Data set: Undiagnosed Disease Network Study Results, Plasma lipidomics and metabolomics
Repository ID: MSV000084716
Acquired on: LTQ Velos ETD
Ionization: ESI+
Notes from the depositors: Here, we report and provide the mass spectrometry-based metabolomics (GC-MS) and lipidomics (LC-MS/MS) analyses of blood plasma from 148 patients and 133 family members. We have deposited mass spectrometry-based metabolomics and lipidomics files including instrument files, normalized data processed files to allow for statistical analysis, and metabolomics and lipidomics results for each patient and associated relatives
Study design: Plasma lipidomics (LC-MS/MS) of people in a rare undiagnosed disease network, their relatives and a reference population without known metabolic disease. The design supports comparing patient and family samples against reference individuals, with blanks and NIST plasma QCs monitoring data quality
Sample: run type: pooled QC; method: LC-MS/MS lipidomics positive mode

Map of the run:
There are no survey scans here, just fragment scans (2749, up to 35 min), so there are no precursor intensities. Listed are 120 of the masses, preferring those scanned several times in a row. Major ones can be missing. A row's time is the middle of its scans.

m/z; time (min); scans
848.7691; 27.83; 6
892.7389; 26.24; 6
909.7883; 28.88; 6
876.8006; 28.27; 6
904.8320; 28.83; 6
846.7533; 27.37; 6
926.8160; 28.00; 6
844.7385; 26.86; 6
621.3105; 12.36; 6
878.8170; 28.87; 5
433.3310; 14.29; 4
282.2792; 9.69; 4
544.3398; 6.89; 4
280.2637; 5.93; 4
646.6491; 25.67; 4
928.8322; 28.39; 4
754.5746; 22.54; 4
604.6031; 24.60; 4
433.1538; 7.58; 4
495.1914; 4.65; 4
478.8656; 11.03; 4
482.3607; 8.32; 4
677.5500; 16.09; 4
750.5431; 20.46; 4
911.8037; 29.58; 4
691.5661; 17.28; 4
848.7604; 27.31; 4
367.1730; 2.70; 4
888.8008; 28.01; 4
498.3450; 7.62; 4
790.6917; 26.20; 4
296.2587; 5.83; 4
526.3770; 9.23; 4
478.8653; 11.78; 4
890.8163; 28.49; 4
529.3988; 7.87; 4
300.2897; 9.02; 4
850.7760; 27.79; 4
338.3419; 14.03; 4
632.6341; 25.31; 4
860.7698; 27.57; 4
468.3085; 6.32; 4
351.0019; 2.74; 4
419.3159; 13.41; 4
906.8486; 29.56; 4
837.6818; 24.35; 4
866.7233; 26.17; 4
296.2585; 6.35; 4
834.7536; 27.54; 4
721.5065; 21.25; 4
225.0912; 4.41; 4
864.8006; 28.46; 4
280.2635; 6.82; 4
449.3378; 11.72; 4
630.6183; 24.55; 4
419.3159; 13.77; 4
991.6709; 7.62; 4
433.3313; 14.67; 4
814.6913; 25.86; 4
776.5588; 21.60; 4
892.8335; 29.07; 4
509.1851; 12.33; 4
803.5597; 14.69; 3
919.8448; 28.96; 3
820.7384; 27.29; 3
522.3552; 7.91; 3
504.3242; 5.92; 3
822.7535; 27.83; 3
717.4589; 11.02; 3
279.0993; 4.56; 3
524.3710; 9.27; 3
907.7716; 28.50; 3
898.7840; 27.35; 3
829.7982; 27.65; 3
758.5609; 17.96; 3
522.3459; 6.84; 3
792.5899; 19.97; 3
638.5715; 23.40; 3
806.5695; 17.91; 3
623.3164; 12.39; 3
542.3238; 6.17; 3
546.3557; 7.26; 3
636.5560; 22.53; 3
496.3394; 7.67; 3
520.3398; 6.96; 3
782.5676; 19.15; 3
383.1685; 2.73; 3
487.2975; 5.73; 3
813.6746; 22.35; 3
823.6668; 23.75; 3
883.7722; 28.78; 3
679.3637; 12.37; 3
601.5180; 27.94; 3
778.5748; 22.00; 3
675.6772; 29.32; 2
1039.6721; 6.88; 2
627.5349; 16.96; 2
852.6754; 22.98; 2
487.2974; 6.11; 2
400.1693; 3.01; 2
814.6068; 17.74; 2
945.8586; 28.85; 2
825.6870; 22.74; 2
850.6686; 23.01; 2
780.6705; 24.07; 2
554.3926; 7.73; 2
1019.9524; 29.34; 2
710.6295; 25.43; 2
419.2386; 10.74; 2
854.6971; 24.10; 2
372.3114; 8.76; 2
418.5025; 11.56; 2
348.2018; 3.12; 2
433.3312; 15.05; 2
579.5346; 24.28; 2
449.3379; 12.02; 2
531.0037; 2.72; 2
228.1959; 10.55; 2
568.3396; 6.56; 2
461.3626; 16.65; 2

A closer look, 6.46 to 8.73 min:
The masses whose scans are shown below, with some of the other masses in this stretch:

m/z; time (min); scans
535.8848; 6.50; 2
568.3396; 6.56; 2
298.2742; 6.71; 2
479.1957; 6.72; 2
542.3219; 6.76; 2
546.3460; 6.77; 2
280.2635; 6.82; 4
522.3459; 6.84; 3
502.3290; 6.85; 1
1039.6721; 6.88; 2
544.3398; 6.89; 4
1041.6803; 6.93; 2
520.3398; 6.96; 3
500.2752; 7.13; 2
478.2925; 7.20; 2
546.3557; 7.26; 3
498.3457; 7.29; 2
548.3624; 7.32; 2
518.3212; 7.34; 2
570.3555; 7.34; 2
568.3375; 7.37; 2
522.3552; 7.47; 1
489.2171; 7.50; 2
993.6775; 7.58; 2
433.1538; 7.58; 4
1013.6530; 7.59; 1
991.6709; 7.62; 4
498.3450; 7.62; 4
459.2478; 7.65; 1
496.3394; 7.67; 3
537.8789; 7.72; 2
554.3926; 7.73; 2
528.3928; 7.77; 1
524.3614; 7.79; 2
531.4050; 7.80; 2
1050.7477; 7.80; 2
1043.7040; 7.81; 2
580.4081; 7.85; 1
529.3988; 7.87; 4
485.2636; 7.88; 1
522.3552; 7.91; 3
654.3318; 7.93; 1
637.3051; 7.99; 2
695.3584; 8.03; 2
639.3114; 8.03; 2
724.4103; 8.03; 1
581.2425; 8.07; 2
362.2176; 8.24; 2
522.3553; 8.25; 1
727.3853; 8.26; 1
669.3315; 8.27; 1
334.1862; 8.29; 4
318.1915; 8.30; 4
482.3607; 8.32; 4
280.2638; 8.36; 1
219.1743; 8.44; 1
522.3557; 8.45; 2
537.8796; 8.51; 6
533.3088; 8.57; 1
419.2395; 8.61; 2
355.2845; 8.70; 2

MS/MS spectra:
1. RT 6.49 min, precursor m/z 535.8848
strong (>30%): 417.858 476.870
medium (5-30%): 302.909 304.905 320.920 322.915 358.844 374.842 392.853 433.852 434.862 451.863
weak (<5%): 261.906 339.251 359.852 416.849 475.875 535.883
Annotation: Reads as inorganic or metal-containing ion. (p = 0.80)

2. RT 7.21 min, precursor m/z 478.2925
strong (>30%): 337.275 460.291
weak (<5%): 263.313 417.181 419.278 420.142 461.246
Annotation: [M+H]+ of LPE 18:2, C23H44NO7P (rule-based lipid annotation). Double-bond position and branching are not determined.
Peaks:
  m/z 337.275 C21H37O3+

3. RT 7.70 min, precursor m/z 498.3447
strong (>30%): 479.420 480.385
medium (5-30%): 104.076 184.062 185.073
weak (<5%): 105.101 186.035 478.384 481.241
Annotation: Tentative composition C27H48NO7+. A better scan would help confirm this. Some main peaks are unassigned, so the spectrum may be mixed.

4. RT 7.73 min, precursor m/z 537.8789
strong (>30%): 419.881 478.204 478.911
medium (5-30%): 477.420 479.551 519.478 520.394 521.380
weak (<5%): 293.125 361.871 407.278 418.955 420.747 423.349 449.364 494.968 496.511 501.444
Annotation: Reads as inorganic or metal-containing ion. A better scan would help confirm this. (p = 0.78)

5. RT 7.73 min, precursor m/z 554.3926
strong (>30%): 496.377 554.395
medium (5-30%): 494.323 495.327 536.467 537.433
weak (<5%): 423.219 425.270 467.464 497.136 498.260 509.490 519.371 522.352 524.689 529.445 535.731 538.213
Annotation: Tentative composition C26H57N3O7P+. A better scan would help confirm this.

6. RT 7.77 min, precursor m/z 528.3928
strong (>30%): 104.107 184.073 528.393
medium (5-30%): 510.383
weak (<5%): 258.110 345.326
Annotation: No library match. Formula candidates: C28H55N3O4P+ 0.13. Neutral losses: H2O to 510.383. By mass alone: 104.107 C5H14NO+. Commonly read as 104.107 (choline), though other structures fit.

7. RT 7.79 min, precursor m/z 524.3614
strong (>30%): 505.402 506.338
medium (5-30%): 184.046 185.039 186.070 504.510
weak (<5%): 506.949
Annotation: Tentative composition C26H53NO7P+. (p = 0.88) Class: Glycerophospholipids. The selected precursor is its M+2 isotope peak.

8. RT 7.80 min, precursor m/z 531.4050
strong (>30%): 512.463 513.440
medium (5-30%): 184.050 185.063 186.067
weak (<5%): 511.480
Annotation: Tentative composition C33H55O5+. A better scan would help confirm this. Some main peaks are unassigned, so the spectrum may be mixed.

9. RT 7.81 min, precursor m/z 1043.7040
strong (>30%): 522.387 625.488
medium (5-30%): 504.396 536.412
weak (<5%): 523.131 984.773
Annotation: Tentative composition C52H105N2O14P2+. A better scan would help confirm this. Some main peaks are unassigned, so the spectrum may be mixed.

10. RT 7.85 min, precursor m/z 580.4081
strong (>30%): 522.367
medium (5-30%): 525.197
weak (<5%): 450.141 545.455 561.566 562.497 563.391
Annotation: Tentative composition C28H59N3O7P+. A better scan would help confirm this. (p = 0.72).
Peaks:
  m/z 522.367 C25H53N3O6P+ (loss of C3H6O)

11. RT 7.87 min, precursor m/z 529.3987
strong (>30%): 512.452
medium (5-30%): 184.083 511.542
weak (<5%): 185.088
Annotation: Tentative composition C32H53N2O4+. A better scan would help confirm this. Some main peaks are unassigned, so the spectrum may be mixed.

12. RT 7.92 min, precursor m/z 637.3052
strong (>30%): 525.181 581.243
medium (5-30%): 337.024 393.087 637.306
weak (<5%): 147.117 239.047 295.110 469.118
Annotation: Tentative composition C33H51O8P2+. Another ion of the same compound would help confirm this. (p = 0.67).
Peaks:
  m/z 637.306 C33H51O8P2+ (precursor)
  m/z 581.243 C29H43O8P2+ (loss of C4H8)
  m/z 525.181 C25H35O8P2+
  m/z 469.118 C21H27O8P2+
  m/z 393.087 C15H23O8P2+
  m/z 337.024 C11H15O8P2+

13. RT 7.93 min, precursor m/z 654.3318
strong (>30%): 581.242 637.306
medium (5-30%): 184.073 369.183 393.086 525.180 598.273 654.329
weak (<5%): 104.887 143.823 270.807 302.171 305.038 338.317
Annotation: Tentative composition C33H54NO8P2+. (p = 0.58).
Possible structures for C33H50O8P2 [M+NH4]+ (probability):
  CC(C)(C)c1ccc(OP2(=O)OCC3(CO2)COP(=O)(Oc2ccc(C(C)(C)C)cc2C(C)(C)C)OC3)c(C(C)(C)C)c1 0.33
  not listed 0.67
Peaks:
  m/z 654.329 C33H54NO8P2+ (precursor)
  m/z 637.306 C33H51O8P2+ (loss of NH3)
  m/z 581.242 C29H43O8P2+ (loss of C4H11N)
  m/z 525.180 C25H35O8P2+
  m/z 393.086 C15H23O8P2+
  m/z 369.183 C19H30O5P+
  m/z 184.073 C5H15NO4P+

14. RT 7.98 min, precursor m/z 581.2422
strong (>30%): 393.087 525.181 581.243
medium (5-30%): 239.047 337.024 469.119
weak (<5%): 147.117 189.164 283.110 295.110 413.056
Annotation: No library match. Formula candidates: C29H43O8P2+ 0.18. Neutral losses: C4H8 to 525.181. By mass alone: 147.117 C11H15+.

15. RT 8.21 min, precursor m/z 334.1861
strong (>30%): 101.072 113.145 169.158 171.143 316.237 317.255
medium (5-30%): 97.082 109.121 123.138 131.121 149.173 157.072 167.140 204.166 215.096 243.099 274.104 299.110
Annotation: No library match. Formula: undetermined.

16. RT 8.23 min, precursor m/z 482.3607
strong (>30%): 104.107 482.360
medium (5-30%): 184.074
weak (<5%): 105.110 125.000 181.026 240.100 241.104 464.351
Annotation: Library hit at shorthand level: LPC O-16:0 | C24H52NO6P | [M+H]+. The isomer PC O-16:0 fits about as well. (ether lysophosphatidylcholine).
Peaks:
  m/z 482.360 C24H53NO6P+ (precursor)
  m/z 464.351 C24H51NO5P+ (loss of H2O)
  m/z 240.100 C8H19NO5P+
  m/z 184.074 C5H15NO4P+
  m/z 181.026 C5H10O5P+
  m/z 125.000 C2H6O4P+
  m/z 104.107 C5H14NO+

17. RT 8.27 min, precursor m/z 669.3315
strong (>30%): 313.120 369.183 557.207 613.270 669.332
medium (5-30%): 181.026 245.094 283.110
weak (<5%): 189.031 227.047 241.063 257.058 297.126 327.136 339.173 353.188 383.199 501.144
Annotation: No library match. Formula candidates: C41H46N2NaO5+ 0.12. Neutral losses: C4H8 to 613.270.

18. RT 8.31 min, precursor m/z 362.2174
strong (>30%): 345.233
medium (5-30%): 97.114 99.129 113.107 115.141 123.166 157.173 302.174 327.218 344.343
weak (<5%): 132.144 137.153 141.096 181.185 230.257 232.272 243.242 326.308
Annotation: Composition C17H32NO7+; not identified further. A better scan would help confirm this.

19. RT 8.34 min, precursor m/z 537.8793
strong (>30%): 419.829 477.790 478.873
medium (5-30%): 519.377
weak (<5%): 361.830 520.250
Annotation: Reads as inorganic or metal-containing ion. (p = 0.80)

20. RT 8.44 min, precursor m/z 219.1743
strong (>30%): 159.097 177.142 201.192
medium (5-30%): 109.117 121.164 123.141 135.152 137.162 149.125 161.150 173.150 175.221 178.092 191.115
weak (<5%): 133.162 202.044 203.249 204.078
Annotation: Tentative composition C15H23O+. A better scan would help confirm this. Some main peaks are unassigned, so the spectrum may be mixed.

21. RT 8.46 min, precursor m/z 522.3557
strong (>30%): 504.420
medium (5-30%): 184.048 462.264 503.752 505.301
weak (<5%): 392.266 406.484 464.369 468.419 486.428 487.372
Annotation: Composition C26H53NO7P+; not identified further. A better scan would help confirm this. Some main peaks are unassigned, so the spectrum may be mixed.

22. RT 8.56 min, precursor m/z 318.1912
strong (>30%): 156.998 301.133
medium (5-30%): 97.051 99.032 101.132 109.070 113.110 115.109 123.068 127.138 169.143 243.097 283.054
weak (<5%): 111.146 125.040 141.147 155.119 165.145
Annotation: Composition C15H28NO6+; not identified further. A better scan would help confirm this. Some main peaks are unassigned, so the spectrum may be mixed.

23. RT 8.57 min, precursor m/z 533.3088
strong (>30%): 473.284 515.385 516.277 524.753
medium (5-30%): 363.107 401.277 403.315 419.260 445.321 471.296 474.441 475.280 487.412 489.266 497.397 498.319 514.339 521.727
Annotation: Tentative composition C28H46NaO8+. A better scan would help confirm this.

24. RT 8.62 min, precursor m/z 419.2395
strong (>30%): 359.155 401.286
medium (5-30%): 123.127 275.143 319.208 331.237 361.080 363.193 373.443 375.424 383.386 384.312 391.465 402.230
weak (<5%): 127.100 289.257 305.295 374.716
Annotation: Tentative composition C22H36NaO6+. A better scan would help confirm this.

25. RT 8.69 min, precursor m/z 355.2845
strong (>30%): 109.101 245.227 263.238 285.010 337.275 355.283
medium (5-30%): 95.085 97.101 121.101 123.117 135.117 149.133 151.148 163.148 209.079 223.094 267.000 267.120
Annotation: Tentatively the lipid MG 18:2 (C21H38O4, [M+H]+). (p = 0.66).
Peaks:
  m/z 355.283 C21H39O4+ (precursor)
  m/z 337.275 C21H37O3+ (loss of H2O)
  m/z 263.238 C18H31O+ (loss of C3H8O3)
  m/z 245.227 C18H29+
  m/z 163.148 C12H19+
  m/z 151.148 C11H19+
  m/z 149.133 C11H17+
  m/z 135.117 C10H15+
  m/z 123.117 C9H15+
  m/z 121.101 C9H13+
  m/z 109.101 C8H13+
  m/z 97.101 C7H13+
  m/z 95.085 C7H11+

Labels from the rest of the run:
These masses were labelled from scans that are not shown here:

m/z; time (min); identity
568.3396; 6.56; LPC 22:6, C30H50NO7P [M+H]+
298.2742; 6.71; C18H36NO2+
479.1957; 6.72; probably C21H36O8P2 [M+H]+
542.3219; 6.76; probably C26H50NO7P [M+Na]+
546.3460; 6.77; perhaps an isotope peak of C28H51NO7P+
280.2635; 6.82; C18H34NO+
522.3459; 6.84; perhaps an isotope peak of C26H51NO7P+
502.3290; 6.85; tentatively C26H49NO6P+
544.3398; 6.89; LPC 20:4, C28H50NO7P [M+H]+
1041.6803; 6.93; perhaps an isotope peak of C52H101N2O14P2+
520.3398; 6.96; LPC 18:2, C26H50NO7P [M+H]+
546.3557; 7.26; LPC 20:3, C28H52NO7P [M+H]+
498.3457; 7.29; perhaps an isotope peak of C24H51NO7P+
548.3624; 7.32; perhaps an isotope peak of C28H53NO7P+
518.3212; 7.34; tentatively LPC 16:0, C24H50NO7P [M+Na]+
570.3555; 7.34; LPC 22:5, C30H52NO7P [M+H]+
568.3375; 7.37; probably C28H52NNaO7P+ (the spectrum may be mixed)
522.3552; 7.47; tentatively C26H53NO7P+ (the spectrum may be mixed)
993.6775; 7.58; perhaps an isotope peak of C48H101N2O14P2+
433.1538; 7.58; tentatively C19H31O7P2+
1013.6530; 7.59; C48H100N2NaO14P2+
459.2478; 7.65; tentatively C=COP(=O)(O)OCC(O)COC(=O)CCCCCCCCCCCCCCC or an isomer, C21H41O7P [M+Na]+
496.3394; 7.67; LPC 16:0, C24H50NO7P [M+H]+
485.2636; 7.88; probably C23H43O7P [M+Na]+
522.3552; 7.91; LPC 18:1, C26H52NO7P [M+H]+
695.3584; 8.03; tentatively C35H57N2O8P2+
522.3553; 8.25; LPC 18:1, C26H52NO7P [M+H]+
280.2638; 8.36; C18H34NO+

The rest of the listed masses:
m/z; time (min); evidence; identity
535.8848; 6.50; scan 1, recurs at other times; probably an inorganic or metal-containing ion (perhaps background, or a peak's tail)
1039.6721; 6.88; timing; probably [2M+H]+ of the molecule that gives 520.3398 (LPC 18:2)
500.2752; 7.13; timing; probably [M+Na]+ of the molecule that gives 478.2925 (LPE 18:2)
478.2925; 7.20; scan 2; LPE 18:2, C23H44NO7P [M+H]+
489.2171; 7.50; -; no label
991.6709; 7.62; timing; probably [2M+H]+ of the molecule that gives 496.3394 (LPC 16:0)
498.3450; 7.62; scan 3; tentatively C27H48NO7+ (the spectrum may be mixed)
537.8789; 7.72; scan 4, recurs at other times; probably an inorganic or metal-containing ion (perhaps background, or a peak's tail)
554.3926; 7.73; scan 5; tentatively C26H57N3O7P+
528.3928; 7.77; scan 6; no label
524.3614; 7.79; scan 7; perhaps an isotope peak of C26H53NO7P+
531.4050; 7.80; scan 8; tentatively C33H55O5+ (the spectrum may be mixed)
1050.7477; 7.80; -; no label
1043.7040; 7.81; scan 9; tentatively C52H105N2O14P2+ (the spectrum may be mixed)
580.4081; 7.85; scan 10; tentatively C28H59N3O7P+
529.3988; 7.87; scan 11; tentatively C32H53N2O4+ (the spectrum may be mixed)
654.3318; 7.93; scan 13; tentatively C33H54NO8P2+
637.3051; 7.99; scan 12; tentatively C33H51O8P2+
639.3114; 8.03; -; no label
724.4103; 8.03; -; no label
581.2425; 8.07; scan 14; no label
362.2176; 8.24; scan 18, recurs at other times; probably C17H32NO7+ (perhaps background, or a peak's tail)
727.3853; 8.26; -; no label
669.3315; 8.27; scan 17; no label
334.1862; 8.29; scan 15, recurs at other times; no label (perhaps background, or a peak's tail)
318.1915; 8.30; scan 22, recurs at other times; probably C15H28NO6+ (the spectrum may be mixed) (perhaps background, or a peak's tail)
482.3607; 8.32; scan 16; putatively LPC O-16:0 or an isomer, C24H52NO6P [M+H]+
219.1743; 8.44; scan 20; tentatively C15H23O+ (the spectrum may be mixed)
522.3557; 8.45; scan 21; probably C26H53NO7P+ (the spectrum may be mixed)
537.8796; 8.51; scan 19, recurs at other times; probably an inorganic or metal-containing ion (perhaps background, or a peak's tail)
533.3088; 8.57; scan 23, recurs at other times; tentatively C28H46NaO8+ (perhaps background, or a peak's tail)
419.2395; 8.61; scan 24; tentatively C22H36NaO6+
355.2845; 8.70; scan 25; tentatively MG 18:2, C21H38O4 [M+H]+

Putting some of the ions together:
- At 6.96 min, 2 masses probably come from one molecule, LPC 18:2 (C26H50NO7P): 520.3398 [M+H]+ and 1039.6721 [2M+H]+.
- At 7.20 min, 2 masses probably come from one molecule, LPE 18:2 (C23H44NO7P): 478.2925 [M+H]+ and 500.2752 [M+Na]+.
- At 7.67 min, 2 masses probably come from one molecule, LPC 16:0 (C24H50NO7P): 496.3394 [M+H]+ and 991.6709 [2M+H]+.